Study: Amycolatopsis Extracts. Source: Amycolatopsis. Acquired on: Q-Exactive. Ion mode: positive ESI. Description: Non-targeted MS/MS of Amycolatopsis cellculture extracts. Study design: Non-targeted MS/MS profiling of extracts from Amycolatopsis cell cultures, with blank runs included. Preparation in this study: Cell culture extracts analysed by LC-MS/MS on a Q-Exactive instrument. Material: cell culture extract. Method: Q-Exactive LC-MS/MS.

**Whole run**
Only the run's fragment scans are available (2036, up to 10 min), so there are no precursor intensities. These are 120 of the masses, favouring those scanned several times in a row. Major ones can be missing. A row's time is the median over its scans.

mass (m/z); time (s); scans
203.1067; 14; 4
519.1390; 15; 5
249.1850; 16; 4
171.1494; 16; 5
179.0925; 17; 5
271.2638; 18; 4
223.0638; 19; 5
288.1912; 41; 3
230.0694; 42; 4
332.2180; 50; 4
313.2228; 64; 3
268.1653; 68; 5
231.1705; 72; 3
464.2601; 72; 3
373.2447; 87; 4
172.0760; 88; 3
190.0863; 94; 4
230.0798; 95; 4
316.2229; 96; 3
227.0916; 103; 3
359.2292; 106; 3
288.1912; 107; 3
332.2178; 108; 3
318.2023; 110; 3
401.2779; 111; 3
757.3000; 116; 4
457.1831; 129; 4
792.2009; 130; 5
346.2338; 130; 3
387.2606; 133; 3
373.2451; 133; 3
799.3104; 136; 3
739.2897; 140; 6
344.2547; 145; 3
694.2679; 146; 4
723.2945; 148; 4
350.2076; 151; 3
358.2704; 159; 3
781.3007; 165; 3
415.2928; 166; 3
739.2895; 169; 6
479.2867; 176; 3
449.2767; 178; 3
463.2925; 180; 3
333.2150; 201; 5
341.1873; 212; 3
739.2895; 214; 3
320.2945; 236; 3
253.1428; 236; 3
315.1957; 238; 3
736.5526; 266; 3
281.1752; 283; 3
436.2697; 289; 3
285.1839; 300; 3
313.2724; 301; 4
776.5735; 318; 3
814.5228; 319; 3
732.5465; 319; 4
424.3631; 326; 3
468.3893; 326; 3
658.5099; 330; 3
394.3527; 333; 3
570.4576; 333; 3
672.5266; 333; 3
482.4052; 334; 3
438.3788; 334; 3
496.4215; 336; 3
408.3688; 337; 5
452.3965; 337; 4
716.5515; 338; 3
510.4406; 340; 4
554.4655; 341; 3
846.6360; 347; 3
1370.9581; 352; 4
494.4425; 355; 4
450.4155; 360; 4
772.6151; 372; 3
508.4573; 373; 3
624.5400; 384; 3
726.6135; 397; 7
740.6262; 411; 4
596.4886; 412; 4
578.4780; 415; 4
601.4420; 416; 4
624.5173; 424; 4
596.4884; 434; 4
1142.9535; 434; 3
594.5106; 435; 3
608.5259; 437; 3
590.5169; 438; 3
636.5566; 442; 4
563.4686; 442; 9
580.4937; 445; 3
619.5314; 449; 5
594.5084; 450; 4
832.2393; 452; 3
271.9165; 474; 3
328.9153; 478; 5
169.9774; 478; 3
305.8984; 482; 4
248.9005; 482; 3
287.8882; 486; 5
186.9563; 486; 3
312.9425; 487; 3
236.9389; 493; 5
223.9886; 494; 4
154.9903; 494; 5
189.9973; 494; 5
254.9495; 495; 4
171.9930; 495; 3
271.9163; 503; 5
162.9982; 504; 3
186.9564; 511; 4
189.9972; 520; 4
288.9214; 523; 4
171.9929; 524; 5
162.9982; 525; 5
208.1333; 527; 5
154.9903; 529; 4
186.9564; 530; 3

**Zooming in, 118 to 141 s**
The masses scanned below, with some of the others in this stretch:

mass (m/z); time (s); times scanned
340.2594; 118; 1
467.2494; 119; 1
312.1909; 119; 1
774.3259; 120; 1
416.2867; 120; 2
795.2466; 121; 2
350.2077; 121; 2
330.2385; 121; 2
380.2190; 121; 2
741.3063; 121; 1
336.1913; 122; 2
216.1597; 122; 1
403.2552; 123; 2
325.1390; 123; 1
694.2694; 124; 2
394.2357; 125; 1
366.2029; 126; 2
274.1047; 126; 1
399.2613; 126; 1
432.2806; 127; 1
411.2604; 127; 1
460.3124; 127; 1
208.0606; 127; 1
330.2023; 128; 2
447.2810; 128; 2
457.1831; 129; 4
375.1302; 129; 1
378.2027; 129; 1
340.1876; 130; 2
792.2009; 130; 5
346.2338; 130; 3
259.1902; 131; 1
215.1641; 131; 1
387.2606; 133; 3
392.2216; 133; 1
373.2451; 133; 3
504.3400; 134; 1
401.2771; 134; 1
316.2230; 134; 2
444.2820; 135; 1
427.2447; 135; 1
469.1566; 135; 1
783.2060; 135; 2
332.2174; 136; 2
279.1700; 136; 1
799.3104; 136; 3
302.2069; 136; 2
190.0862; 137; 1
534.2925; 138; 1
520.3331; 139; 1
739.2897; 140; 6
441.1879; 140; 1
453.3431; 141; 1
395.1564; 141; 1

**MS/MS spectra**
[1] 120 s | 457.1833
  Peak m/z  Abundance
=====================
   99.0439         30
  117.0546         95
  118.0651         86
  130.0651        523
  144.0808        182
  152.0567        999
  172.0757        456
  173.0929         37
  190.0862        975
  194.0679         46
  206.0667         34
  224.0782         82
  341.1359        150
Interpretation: Ion C21H25N6O6+, likely [M+H]+ of C21H24N6O6; structure open. Confidence 0.97.
Assigned peaks: 117.0546 = C5H9O3+ | 118.0651 = C8H8N+ | 130.0651 = C9H8N+ | 144.0808 = C10H10N+ | 152.0567 = C5H6N5O+ | 172.0757 = C11H10NO+ | 190.0862 = C11H12NO2+ | 194.0679 = C7H8N5O2+ | 224.0782 = C8H10N5O3+ | 341.1359 = C16H17N6O3+ (C5H8O3 lost)

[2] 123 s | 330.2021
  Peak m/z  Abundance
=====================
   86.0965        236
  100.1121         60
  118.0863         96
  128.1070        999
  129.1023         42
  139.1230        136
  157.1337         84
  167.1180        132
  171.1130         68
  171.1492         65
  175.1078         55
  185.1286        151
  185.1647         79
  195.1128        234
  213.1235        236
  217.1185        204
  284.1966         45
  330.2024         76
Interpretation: Ion C15H28N3O5+, likely [M+H]+ of C15H27N3O5; structure open. Confidence 0.98.
Assigned peaks: 86.0965 = C5H12N+ | 100.1121 = C6H14N+ | 118.0863 = C5H12NO2+ | 128.1070 = C7H14NO+ | 129.1023 = C6H13N2O+ | 139.1230 = C8H15N2+ (C7H13NO5 lost) | 157.1337 = C8H17N2O+ (C7H11NO4 lost) | 167.1180 = C9H15N2O+ (C6H13NO4 lost) | 171.1130 = C8H15N2O2+ (C7H13NO3 lost) | 171.1492 = C9H19N2O+ (C6H9NO4 lost) | 175.1078 = C7H15N2O3+ (C8H13NO2 lost) | 185.1286 = C9H17N2O2+ (C6H11NO3 lost) | 185.1647 = C10H21N2O+ (C5H7NO4 lost) | 195.1128 = C10H15N2O2+ (C5H13NO3 lost) | 213.1235 = C10H17N2O3+ (C5H11NO2 lost) | 217.1185 = C9H17N2O4+ (C6H11NO lost) | 284.1966 = C14H26N3O3+ (CH2O2 lost) | 330.2024 = C15H28N3O5+ (precursor)

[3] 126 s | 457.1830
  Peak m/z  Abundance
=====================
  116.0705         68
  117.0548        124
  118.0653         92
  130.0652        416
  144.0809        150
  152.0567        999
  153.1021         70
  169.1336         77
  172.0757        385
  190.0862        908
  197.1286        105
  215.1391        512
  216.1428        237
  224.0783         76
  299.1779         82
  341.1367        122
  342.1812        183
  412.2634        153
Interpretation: Ion C21H25N6O6+, likely [M+H]+ of C21H24N6O6; structure open. Confidence 0.93.
Assigned peaks: 116.0705 = C5H10NO2+ | 117.0548 = C5H9O3+ | 118.0653 = C8H8N+ | 130.0652 = C9H8N+ | 144.0809 = C10H10N+ | 152.0567 = C5H6N5O+ | 153.1021 = C8H13N2O+ | 169.1336 = C9H17N2O+ | 172.0757 = C11H10NO+ | 190.0862 = C11H12NO2+ | 197.1286 = C10H17N2O2+ | 215.1391 = C10H19N2O3+ | 224.0783 = C8H10N5O3+ | 341.1367 = C16H17N6O3+ (C5H8O3 lost) | 342.1812 = C19H24N3O3+ (C2HN3O3 lost)

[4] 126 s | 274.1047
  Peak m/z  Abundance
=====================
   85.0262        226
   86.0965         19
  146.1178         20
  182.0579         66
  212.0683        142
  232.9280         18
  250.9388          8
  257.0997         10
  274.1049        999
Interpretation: Ion C13H17NNaO4+, likely [M+Na]+ of C13H17NO4; structure open. Confidence 0.98.
Assigned peaks: 85.0262 = C2H6NaO2+ (C11H11NO2 lost) | 86.0965 = C5H12N+ (C8H5NaO4 lost) | 182.0579 = C10H9NNaO+ (C3H8O3 lost) | 212.0683 = C11H11NNaO2+ (C2H6O2 lost) | 274.1049 = C13H17NNaO4+ (precursor)

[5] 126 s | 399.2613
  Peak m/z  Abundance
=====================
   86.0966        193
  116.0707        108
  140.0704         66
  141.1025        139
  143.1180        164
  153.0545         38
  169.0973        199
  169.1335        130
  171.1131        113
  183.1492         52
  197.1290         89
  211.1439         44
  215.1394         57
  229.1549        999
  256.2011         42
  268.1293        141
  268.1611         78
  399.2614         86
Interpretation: Ion C19H35N4O5+, likely [M+H]+ of C19H34N4O5; structure open. Confidence 0.92.
Assigned peaks: 86.0966 = C5H12N+ | 116.0707 = C5H10NO2+ | 140.0704 = C7H10NO2+ | 141.1025 = C7H13N2O+ | 143.1180 = C7H15N2O+ | 169.0973 = C8H13N2O2+ | 169.1335 = C9H17N2O+ | 171.1131 = C8H15N2O2+ | 183.1492 = C10H19N2O+ | 197.1290 = C10H17N2O2+ | 211.1439 = C11H19N2O2+ (C8H16N2O3 lost) | 215.1394 = C10H19N2O3+ (C9H16N2O2 lost) | 229.1549 = C11H21N2O3+ (C8H14N2O2 lost) | 256.2011 = C13H26N3O2+ (C6H9NO3 lost) | 268.1293 = C12H18N3O4+ (C7H17NO lost) | 399.2614 = C19H35N4O5+ (precursor)

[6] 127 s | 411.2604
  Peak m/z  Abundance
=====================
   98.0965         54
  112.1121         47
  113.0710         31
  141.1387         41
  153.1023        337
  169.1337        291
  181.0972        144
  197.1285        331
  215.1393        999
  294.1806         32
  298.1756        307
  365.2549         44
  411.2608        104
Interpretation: Ion C20H35N4O5+, likely [M+H]+ of C20H34N4O5; structure open. Confidence 0.96. Likely class: Polypeptides.
Assigned peaks: 98.0965 = C6H12N+ | 112.1121 = C7H14N+ | 141.1387 = C8H17N2+ | 153.1023 = C8H13N2O+ | 169.1337 = C9H17N2O+ | 181.0972 = C9H13N2O2+ | 197.1285 = C10H17N2O2+ | 215.1393 = C10H19N2O3+ (C10H16N2O2 lost) | 298.1756 = C14H24N3O4+ (C6H11NO lost) | 365.2549 = C19H33N4O3+ (CH2O2 lost) | 411.2608 = C20H35N4O5+ (precursor)

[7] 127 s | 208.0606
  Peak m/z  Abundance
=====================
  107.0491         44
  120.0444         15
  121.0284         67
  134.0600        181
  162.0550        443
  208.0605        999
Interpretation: Ion formula C10H10NO4+; adduct and structure open. Confidence 1.00.
Assigned peaks: 107.0491 = C7H7O+ (C3H3NO3 lost) | 121.0284 = C7H5O2+ (C3H5NO2 lost) | 134.0600 = C8H8NO+ (C2H2O3 lost) | 162.0550 = C9H8NO2+ (CH2O2 lost) | 208.0605 = C10H10NO4+ (precursor)

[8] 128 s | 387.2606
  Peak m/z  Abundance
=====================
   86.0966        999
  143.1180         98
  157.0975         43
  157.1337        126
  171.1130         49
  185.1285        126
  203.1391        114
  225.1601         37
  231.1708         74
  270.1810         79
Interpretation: Ion C18H35N4O5+, likely [M+H]+ of C18H34N4O5; structure open. Confidence 0.93. Likely class: Polypeptides.
Assigned peaks: 86.0966 = C5H12N+ | 143.1180 = C7H15N2O+ | 157.0975 = C7H13N2O2+ | 157.1337 = C8H17N2O+ | 171.1130 = C8H15N2O2+ | 185.1285 = C9H17N2O2+ | 203.1391 = C9H19N2O3+ (C9H16N2O2 lost) | 231.1708 = C11H23N2O3+ (C7H12N2O2 lost) | 270.1810 = C13H24N3O3+ (C5H11NO2 lost)
Structure candidates for C18H34N4O5 [M+H]+, most likely first: CCC(C)C(N)C(=O)NC(C)C(=O)NC(C)C(=O)NC(C(=O)O)C(C)CC (5%) | CC(C)CC(N)C(=O)NC(C)C(=O)NC(C)C(=O)NC(CC(C)C)C(=O)O (in silico) (4%) | CC(C)CC(NC(=O)C(C)NC(=O)C(CC(C)C)NC(=O)C(C)N)C(=O)O (4%) | not listed (87%)

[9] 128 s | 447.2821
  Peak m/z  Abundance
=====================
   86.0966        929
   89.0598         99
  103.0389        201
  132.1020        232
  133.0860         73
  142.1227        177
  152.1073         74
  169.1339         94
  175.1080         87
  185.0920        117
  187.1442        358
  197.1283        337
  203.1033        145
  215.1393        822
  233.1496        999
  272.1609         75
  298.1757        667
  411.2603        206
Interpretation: Ion C20H39N4O7+, likely [M+H]+ of C20H38N4O7; structure open. Confidence 0.99.
Assigned peaks: 86.0966 = C5H12N+ | 89.0598 = C4H9O2+ | 103.0389 = C4H7O3+ | 132.1020 = C6H14NO2+ | 133.0860 = C6H13O3+ | 142.1227 = C8H16NO+ | 152.1073 = C9H14NO+ | 169.1339 = C9H17N2O+ | 175.1080 = C7H15N2O3+ | 185.0920 = C8H13N2O3+ | 187.1442 = C9H19N2O2+ | 197.1283 = C10H17N2O2+ | 203.1033 = C8H15N2O4+ | 215.1393 = C10H19N2O3+ | 233.1496 = C10H21N2O4+ | 272.1609 = C12H22N3O4+ (C8H17NO3 lost) | 298.1757 = C14H24N3O4+ (C6H15NO3 lost) | 411.2603 = C20H35N4O5+ (2 H2O lost)

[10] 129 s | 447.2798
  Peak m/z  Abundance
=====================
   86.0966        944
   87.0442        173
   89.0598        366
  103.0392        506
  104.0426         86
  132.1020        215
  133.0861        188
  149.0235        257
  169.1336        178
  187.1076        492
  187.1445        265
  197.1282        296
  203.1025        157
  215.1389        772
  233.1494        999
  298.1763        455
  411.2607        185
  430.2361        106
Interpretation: Ion C20H39N4O7+, likely [M+H]+ of C20H38N4O7; structure open. Confidence 0.99.
Assigned peaks: 86.0966 = C5H12N+ | 87.0442 = C4H7O2+ | 89.0598 = C4H9O2+ | 103.0392 = C4H7O3+ | 132.1020 = C6H14NO2+ | 133.0861 = C6H13O3+ | 149.0235 = C8H5O3+ | 169.1336 = C9H17N2O+ | 187.1076 = C8H15N2O3+ | 187.1445 = C9H19N2O2+ | 197.1282 = C10H17N2O2+ | 203.1025 = C8H15N2O4+ | 215.1389 = C10H19N2O3+ | 233.1494 = C10H21N2O4+ | 298.1763 = C14H24N3O4+ (C6H15NO3 lost) | 411.2607 = C20H35N4O5+ (2 H2O lost)

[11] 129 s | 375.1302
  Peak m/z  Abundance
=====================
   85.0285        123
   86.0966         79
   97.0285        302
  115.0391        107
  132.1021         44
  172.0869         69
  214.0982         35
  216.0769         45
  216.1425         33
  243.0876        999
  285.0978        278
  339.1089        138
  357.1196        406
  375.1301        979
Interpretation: Ion C17H19N4O6+, likely [M+H]+ of C17H18N4O6; structure open. Confidence 0.98.
Assigned peaks: 85.0285 = C4H5O2+ | 86.0966 = C5H12N+ | 97.0285 = C5H5O2+ | 115.0391 = C5H7O3+ | 172.0869 = C10H10N3+ | 216.0769 = C11H10N3O2+ (C6H9NO4 lost) | 243.0876 = C12H11N4O2+ (C5H8O4 lost) | 285.0978 = C14H13N4O3+ (C3H6O3 lost) | 339.1089 = C17H15N4O4+ (2 H2O lost) | 357.1196 = C17H17N4O5+ (H2O lost) | 375.1301 = C17H19N4O6+ (precursor)

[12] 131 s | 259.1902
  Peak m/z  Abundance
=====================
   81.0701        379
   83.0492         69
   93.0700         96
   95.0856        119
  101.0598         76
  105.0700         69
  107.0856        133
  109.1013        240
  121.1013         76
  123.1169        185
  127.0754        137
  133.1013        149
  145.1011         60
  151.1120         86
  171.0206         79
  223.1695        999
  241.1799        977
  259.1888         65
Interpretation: Ion C14H27O4+, likely [M+H]+ of C14H26O4; structure open. Confidence 0.85.
Assigned peaks: 81.0701 = C6H9+ (C8H18O4 lost) | 83.0492 = C5H7O+ (C9H20O3 lost) | 93.0700 = C7H9+ | 95.0856 = C7H11+ (C7H16O4 lost) | 101.0598 = C5H9O2+ (C9H18O2 lost) | 105.0700 = C8H9+ | 107.0856 = C8H11+ | 109.1013 = C8H13+ (C6H14O4 lost) | 121.1013 = C9H13+ | 123.1169 = C9H15+ (C5H12O4 lost) | 127.0754 = C7H11O2+ (C7H16O2 lost) | 133.1013 = C10H13+ | 145.1011 = C11H13+ | 223.1695 = C14H23O2+ (2 H2O lost) | 241.1799 = C14H25O3+ (H2O lost) | 259.1888 = C14H27O4+ (precursor)
Structure candidates for C14H26O4 [M+H]+, most likely first: Tetradecanedioic acid, O=C(O)CCCCCCCCCCCCC(=O)O (13%) | not listed (87%)

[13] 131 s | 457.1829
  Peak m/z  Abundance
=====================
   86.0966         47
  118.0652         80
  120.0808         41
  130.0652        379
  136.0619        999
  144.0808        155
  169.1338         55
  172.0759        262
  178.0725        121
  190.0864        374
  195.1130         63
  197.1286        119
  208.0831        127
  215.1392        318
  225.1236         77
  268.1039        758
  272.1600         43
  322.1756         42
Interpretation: Ion C21H25N6O6+, likely [M+H]+ of C21H24N6O6; structure open. Confidence 0.94. Likely class: Purine nucleosides.
Assigned peaks: 86.0966 = C5H12N+ | 118.0652 = C8H8N+ | 120.0808 = C8H10N+ | 130.0652 = C9H8N+ | 136.0619 = C5H6N5+ | 144.0808 = C10H10N+ | 169.1338 = C9H17N2O+ | 172.0759 = C11H10NO+ | 178.0725 = C7H8N5O+ | 190.0864 = C11H12NO2+ | 195.1130 = C10H15N2O2+ | 197.1286 = C10H17N2O2+ | 208.0831 = C8H10N5O2+ | 215.1392 = C10H19N2O3+ | 225.1236 = C11H17N2O3+ | 268.1039 = C10H14N5O4+ (C11H11NO2 lost)
Structure candidates for C21H24N6O6 [M+H]+, most likely first: OCC(O)C(Nc1ncnc2c1ncn2C1OC(CO)C(O)C1O)c1c[nH]c2ccccc12 (in silico) (13%) | not listed (87%)

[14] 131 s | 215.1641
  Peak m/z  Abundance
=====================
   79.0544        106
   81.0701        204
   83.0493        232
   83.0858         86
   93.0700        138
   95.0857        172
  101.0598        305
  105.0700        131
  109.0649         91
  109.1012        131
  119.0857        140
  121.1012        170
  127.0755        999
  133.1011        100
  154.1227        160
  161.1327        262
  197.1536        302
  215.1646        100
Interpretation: Ion formula C12H23O3+; adduct and structure open. Confidence 0.98.
Assigned peaks: 79.0544 = C6H7+ | 81.0701 = C6H9+ (C6H14O3 lost) | 83.0493 = C5H7O+ (C7H16O2 lost) | 83.0858 = C6H11+ (C6H12O3 lost) | 93.0700 = C7H9+ | 95.0857 = C7H11+ (C5H12O3 lost) | 101.0598 = C5H9O2+ (C7H14O lost) | 105.0700 = C8H9+ | 109.0649 = C7H9O+ | 109.1012 = C8H13+ (C4H10O3 lost) | 119.0857 = C9H11+ | 121.1012 = C9H13+ | 127.0755 = C7H11O2+ (C5H12O lost) | 133.1011 = C10H13+ | 161.1327 = C12H17+ (3 H2O lost) | 197.1536 = C12H21O2+ (H2O lost) | 215.1646 = C12H23O3+ (precursor)

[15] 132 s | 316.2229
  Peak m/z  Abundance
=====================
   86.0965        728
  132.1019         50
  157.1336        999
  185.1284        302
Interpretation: Ion C15H30N3O4+, likely [M+H]+ of C15H29N3O4; structure open. Confidence 1.00.
Assigned peaks: 86.0965 = C5H12N+ | 132.1019 = C6H14NO2+ (C9H16N2O2 lost) | 157.1336 = C8H17N2O+ (C7H13NO3 lost) | 185.1284 = C9H17N2O2+ (C6H13NO2 lost)
Structure candidates for C15H29N3O4 [M+H]+, most likely first: Ala-Ile-Ile, CCC(C)C(NC(=O)C(NC(=O)C(C)N)C(C)CC)C(=O)O (8%) | Ala-Ile-Leu, CCC(C)C(NC(=O)C(C)N)C(=O)NC(CC(C)C)C(=O)O (6%) | Ala-Leu-Ile, CCC(C)C(NC(=O)C(CC(C)C)NC(=O)C(C)N)C(=O)O (5%) | Ala-Leu-Leu, CC(C)CC(NC(=O)C(CC(C)C)NC(=O)C(C)N)C(=O)O (3%) | not listed (78%)

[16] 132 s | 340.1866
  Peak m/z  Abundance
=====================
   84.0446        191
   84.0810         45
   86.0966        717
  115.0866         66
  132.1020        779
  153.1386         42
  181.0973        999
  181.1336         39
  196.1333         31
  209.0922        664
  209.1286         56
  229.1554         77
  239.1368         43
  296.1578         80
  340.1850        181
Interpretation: Ion C16H26N3O5+, likely [M+H]+ of C16H25N3O5; structure open. Confidence 0.73.
Assigned peaks: 84.0446 = C4H6NO+ | 84.0810 = C5H10N+ | 86.0966 = C5H12N+ | 115.0866 = C5H11N2O+ | 132.1020 = C6H14NO2+ | 153.1386 = C9H17N2+ (C7H9NO5 lost) | 181.0973 = C9H13N2O2+ (C7H13NO3 lost) | 209.0922 = C10H13N2O3+ (C6H13NO2 lost) | 209.1286 = C11H17N2O2+ (C5H9NO3 lost) | 229.1554 = C11H21N2O3+ (C5H5NO2 lost) | 340.1850 = C16H26N3O5+ (precursor)
Structure candidates for C16H25N3O5 [M+H]+, most likely first: CC(C)CC(NC(=O)C1CCCN1C(=O)C1CCC(=O)N1)C(=O)O (in silico) (8%) | CCC(C)C(NC(=O)C1CCCN1C(=O)C1CCC(=O)N1)C(=O)O (in silico) (6%) | not listed (86%)

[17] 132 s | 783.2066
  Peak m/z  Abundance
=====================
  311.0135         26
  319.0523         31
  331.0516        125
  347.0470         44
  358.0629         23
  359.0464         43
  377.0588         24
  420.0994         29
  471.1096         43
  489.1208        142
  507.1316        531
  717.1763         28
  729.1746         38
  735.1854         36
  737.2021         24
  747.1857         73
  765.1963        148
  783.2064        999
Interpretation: Precursor loses H2O to 765.1963, 2 H2O to 747.1857. No confident formula. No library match.

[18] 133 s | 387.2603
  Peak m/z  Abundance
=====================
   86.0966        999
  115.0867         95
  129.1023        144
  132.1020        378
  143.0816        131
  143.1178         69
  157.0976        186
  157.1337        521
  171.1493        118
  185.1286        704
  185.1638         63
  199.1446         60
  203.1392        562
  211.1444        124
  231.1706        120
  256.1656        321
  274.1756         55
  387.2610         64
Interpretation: Ion C18H35N4O5+, likely [M+H]+ of C18H34N4O5; structure open. Confidence 0.95. Likely class: Polypeptides.
Assigned peaks: 86.0966 = C5H12N+ | 115.0867 = C5H11N2O+ | 129.1023 = C6H13N2O+ | 132.1020 = C6H14NO2+ | 143.0816 = C6H11N2O2+ | 143.1178 = C7H15N2O+ | 157.0976 = C7H13N2O2+ | 157.1337 = C8H17N2O+ | 171.1493 = C9H19N2O+ | 185.1286 = C9H17N2O2+ | 199.1446 = C10H19N2O2+ (C8H16N2O3 lost) | 203.1392 = C9H19N2O3+ (C9H16N2O2 lost) | 211.1444 = C11H19N2O2+ (C7H16N2O3 lost) | 231.1706 = C11H23N2O3+ (C7H12N2O2 lost) | 256.1656 = C12H22N3O3+ (C6H13NO2 lost) | 274.1756 = C12H24N3O4+ (C6H11NO lost) | 387.2610 = C18H35N4O5+ (precursor)
Structure candidates for C18H34N4O5 [M+H]+, most likely first: CCC(C)C(N)C(=O)NC(C)C(=O)NC(C)C(=O)NC(C(=O)O)C(C)CC (5%) | CC(C)CC(N)C(=O)NC(C)C(=O)NC(C)C(=O)NC(CC(C)C)C(=O)O (in silico) (4%) | CC(C)CC(NC(=O)C(C)NC(=O)C(CC(C)C)NC(=O)C(C)N)C(=O)O (4%) | not listed (87%)

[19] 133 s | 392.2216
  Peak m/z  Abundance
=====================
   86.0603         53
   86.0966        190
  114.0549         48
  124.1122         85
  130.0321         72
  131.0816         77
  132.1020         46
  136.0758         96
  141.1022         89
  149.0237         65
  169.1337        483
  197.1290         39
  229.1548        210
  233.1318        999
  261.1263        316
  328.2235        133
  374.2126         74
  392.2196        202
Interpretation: Ion C17H34N3O5S+, likely [M+H]+ of C17H33N3O5S; structure open. Confidence 0.97. Likely class: Polypeptides.
Assigned peaks: 86.0603 = C4H8NO+ | 86.0966 = C5H12N+ | 114.0549 = C5H8NO2+ | 124.1122 = C8H14N+ | 130.0321 = C5H8NOS+ | 131.0816 = C5H11N2O2+ | 132.1020 = C6H14NO2+ | 136.0758 = C8H10NO+ | 141.1022 = C7H13N2O+ | 149.0237 = C8H5O3+ | 169.1337 = C9H17N2O+ | 229.1548 = C11H21N2O3+ (C6H13NO2S lost) | 233.1318 = C10H21N2O2S+ (C7H13NO3 lost) | 261.1263 = C11H21N2O3S+ (C6H13NO2 lost) | 328.2235 = C16H30N3O4+ (CH4OS lost) | 374.2126 = C17H32N3O4S+ (H2O lost) | 392.2196 = C17H34N3O5S+ (precursor)

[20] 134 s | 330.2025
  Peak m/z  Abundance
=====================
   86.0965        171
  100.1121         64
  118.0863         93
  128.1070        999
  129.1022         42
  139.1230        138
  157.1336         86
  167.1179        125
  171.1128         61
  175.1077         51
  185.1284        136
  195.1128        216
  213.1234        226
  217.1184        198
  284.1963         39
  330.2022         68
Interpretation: Ion C15H28N3O5+, likely [M+H]+ of C15H27N3O5; structure open. Confidence 0.84. Likely class: Carboxylic acids and derivatives.
Assigned peaks: 86.0965 = C5H12N+ | 100.1121 = C6H14N+ | 118.0863 = C5H12NO2+ | 128.1070 = C7H14NO+ | 129.1022 = C6H13N2O+ | 139.1230 = C8H15N2+ (C7H13NO5 lost) | 157.1336 = C8H17N2O+ (C7H11NO4 lost) | 167.1179 = C9H15N2O+ (C6H13NO4 lost) | 171.1128 = C8H15N2O2+ (C7H13NO3 lost) | 175.1077 = C7H15N2O3+ (C8H13NO2 lost) | 185.1284 = C9H17N2O2+ (C6H11NO3 lost) | 195.1128 = C10H15N2O2+ (C5H13NO3 lost) | 213.1234 = C10H17N2O3+ (C5H11NO2 lost) | 217.1184 = C9H17N2O4+ (C6H11NO lost) | 330.2022 = C15H28N3O5+ (precursor)

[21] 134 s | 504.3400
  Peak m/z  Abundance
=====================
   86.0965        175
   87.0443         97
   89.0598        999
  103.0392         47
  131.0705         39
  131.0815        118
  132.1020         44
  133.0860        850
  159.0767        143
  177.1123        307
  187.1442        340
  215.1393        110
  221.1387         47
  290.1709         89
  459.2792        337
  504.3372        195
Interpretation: [M+NH4]+ of C22H46O11; best candidate, uncertain: CCOCCOCCOCCOCCOCCOCCOCCOCCOCCOCCO. Confidence 0.60. Likely class: Organooxygen compounds.
Assigned peaks: 87.0443 = C4H7O2+ | 89.0598 = C4H9O2+ | 103.0392 = C4H7O3+ | 133.0860 = C6H13O3+ | 177.1123 = C8H17O4+ | 221.1387 = C10H21O5+ | 459.2792 = C20H43O11+ (C2H7N lost) | 504.3372 = C22H50NO11+ (precursor)
Structure candidates for C22H46O11 [M+NH4]+, most likely first: CCOCCOCCOCCOCCOCCOCCOCCOCCOCCOCCO (60%) | OCCOCCOCCOCCOCCCCOCCOCCOCCOCCOCCO (3%) | not listed (37%)

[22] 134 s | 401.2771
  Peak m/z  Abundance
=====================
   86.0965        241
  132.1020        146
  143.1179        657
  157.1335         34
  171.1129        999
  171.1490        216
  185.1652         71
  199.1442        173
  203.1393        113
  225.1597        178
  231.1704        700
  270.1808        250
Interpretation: Ion C19H37N4O5+, likely [M+H]+ of C19H36N4O5; structure open. Confidence 0.94.
Assigned peaks: 86.0965 = C5H12N+ | 132.1020 = C6H14NO2+ | 143.1179 = C7H15N2O+ | 171.1129 = C8H15N2O2+ | 171.1490 = C9H19N2O+ | 185.1652 = C10H21N2O+ | 199.1442 = C10H19N2O2+ | 203.1393 = C9H19N2O3+ (C10H18N2O2 lost) | 225.1597 = C12H21N2O2+ (C7H16N2O3 lost) | 231.1704 = C11H23N2O3+ (C8H14N2O2 lost) | 270.1808 = C13H24N3O3+ (C6H13NO2 lost)

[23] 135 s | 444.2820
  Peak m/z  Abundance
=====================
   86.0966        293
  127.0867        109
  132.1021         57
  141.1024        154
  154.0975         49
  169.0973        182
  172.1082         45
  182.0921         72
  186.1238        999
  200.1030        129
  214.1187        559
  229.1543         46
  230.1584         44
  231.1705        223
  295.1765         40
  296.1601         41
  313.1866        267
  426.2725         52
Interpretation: Ion C20H38N5O6+, likely [M+H]+ of C20H37N5O6; structure open. Confidence 0.95.
Assigned peaks: 86.0966 = C5H12N+ | 127.0867 = C6H11N2O+ | 132.1021 = C6H14NO2+ | 141.1024 = C7H13N2O+ | 154.0975 = C7H12N3O+ | 169.0973 = C8H13N2O2+ | 172.1082 = C7H14N3O2+ | 182.0921 = C8H12N3O2+ | 186.1238 = C8H16N3O2+ | 200.1030 = C8H14N3O3+ | 214.1187 = C9H16N3O3+ | 229.1543 = C11H21N2O3+ | 231.1705 = C11H23N2O3+ | 295.1765 = C14H23N4O3+ (C6H15NO3 lost) | 296.1601 = C14H22N3O4+ (C6H16N2O2 lost) | 313.1866 = C14H25N4O4+ (C6H13NO2 lost) | 426.2725 = C20H36N5O5+ (H2O lost)

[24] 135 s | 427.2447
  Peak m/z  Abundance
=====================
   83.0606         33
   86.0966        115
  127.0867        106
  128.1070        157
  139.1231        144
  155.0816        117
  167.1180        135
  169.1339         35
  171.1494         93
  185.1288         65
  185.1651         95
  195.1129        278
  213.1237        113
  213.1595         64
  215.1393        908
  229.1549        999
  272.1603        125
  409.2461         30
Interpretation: By mass alone: 171.1494 C9H19N2O+, 155.0816 C7H11N2O2+, 139.1231 C8H15N2+, 127.0867 C6H11N2O+, 86.0966 C5H12N+. Tentative formulas, best first: C21H35N2O7+ 0.29. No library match.

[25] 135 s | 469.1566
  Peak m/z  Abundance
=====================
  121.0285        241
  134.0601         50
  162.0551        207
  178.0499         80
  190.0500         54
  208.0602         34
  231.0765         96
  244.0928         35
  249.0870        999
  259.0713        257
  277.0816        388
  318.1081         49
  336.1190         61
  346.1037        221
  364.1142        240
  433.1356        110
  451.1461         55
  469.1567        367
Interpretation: Ion C19H25N4O10+, likely [M+H]+ of C19H24N4O10; structure open. Confidence 1.00.
Assigned peaks: 121.0285 = C7H5O2+ | 134.0601 = C8H8NO+ | 162.0551 = C9H8NO2+ | 178.0499 = C9H8NO3+ | 190.0500 = C10H8NO3+ | 231.0765 = C12H11N2O3+ | 249.0870 = C12H13N2O4+ | 259.0713 = C13H11N2O4+ | 277.0816 = C13H13N2O5+ (C6H12N2O5 lost) | 318.1081 = C15H16N3O5+ (C4H9NO5 lost) | 336.1190 = C15H18N3O6+ (C4H7NO4 lost) | 346.1037 = C16H16N3O6+ (C3H9NO4 lost) | 364.1142 = C16H18N3O7+ (C3H7NO3 lost) | 433.1356 = C19H21N4O8+ (2 H2O lost) | 451.1461 = C19H23N4O9+ (H2O lost) | 469.1567 = C19H25N4O10+ (precursor)

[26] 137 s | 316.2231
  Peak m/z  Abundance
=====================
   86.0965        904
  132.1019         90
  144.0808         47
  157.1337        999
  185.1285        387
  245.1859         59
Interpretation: Ion C15H30N3O4+, likely [M+H]+ of C15H29N3O4; structure open. Confidence 0.99.
Assigned peaks: 86.0965 = C5H12N+ | 132.1019 = C6H14NO2+ (C9H16N2O2 lost) | 144.0808 = C10H10N+ | 157.1337 = C8H17N2O+ (C7H13NO3 lost) | 185.1285 = C9H17N2O2+ (C6H13NO2 lost) | 245.1859 = C12H25N2O3+ (C3H5NO lost)
Structure candidates for C15H29N3O4 [M+H]+, most likely first: Ala-Ile-Ile, CCC(C)C(NC(=O)C(NC(=O)C(C)N)C(C)CC)C(=O)O (8%) | Ala-Ile-Leu, CCC(C)C(NC(=O)C(C)N)C(=O)NC(CC(C)C)C(=O)O (6%) | Ala-Leu-Ile, CCC(C)C(NC(=O)C(CC(C)C)NC(=O)C(C)N)C(=O)O (5%) | Ala-Leu-Leu, CC(C)CC(NC(=O)C(CC(C)C)NC(=O)C(C)N)C(=O)O (3%) | not listed (78%)

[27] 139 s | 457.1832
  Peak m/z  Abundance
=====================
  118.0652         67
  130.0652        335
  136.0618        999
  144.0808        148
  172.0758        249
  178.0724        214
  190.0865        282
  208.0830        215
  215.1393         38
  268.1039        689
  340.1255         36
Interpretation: Ion C21H25N6O6+, likely [M+H]+ of C21H24N6O6; structure open. Confidence 0.96. Likely class: Purine nucleosides.
Assigned peaks: 118.0652 = C8H8N+ | 130.0652 = C9H8N+ | 136.0618 = C5H6N5+ | 144.0808 = C10H10N+ | 172.0758 = C11H10NO+ | 178.0724 = C7H8N5O+ | 190.0865 = C11H12NO2+ | 208.0830 = C8H10N5O2+ | 268.1039 = C10H14N5O4+ (C11H11NO2 lost)
Structure candidates for C21H24N6O6 [M+H]+, most likely first: OCC(O)C(Nc1ncnc2c1ncn2C1OC(CO)C(O)C1O)c1c[nH]c2ccccc12 (in silico) (13%) | not listed (87%)

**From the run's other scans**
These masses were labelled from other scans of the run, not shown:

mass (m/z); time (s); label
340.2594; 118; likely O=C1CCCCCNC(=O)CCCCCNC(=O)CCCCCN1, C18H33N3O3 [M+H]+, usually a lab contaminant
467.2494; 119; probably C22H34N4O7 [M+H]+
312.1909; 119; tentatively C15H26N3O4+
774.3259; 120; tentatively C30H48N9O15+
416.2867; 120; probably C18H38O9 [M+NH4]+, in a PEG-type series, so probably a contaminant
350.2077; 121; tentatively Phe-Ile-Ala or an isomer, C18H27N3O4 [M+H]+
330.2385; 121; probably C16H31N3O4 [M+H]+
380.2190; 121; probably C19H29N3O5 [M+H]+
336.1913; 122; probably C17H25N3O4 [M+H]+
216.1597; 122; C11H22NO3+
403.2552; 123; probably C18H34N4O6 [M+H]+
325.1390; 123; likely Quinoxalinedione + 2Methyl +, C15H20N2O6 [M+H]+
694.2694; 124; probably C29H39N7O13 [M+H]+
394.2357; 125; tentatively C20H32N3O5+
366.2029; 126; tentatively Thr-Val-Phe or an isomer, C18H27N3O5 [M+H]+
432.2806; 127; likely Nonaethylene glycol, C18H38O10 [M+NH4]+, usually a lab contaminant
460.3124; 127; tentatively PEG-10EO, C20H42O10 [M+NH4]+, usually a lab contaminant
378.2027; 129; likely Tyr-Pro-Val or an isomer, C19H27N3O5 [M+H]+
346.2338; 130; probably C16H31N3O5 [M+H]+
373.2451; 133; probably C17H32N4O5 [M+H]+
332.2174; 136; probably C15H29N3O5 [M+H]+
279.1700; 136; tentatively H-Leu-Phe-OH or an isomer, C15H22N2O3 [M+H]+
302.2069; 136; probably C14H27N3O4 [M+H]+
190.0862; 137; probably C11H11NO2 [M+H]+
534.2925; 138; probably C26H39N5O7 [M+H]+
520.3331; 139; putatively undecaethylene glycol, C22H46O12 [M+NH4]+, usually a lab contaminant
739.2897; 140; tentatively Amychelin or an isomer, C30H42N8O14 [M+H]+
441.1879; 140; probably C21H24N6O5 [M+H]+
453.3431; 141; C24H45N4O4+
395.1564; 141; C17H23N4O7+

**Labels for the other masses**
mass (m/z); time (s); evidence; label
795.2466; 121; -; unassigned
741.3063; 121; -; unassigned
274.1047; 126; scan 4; probably C13H17NO4 [M+Na]+
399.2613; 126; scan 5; probably C19H34N4O5 [M+H]+
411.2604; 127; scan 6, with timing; probably [M+H-2H2O]+ of the molecule that gives 447.2810 (C20H38N4O7)
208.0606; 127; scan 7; C10H10NO4+
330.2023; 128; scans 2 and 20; probably C15H27N3O5 [M+H]+
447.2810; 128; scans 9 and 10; probably C20H38N4O7 [M+H]+
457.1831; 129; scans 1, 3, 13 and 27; probably C21H24N6O6 [M+H]+
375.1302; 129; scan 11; probably C17H18N4O6 [M+H]+
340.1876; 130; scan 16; probably C16H25N3O5 [M+H]+
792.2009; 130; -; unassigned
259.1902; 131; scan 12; probably C14H26O4 [M+H]+
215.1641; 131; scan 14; C12H23O3+
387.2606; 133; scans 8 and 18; probably C18H34N4O5 [M+H]+
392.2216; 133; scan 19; probably C17H33N3O5S [M+H]+
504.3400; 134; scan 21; tentatively CCOCCOCCOCCOCCOCCOCCOCCOCCOCCOCCO, C22H46O11 [M+NH4]+, usually a lab contaminant
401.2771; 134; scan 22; probably C19H36N4O5 [M+H]+
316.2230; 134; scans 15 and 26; probably C15H29N3O4 [M+H]+
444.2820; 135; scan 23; probably C20H37N5O6 [M+H]+
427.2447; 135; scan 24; unassigned
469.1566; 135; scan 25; probably C19H24N4O10 [M+H]+
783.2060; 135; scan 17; unassigned
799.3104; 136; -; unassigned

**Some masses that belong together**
- At 128 s, 2 masses probably come from one molecule, C20H38N4O7: 447.2810 [M+H]+ and 411.2604 [M+H-2H2O]+.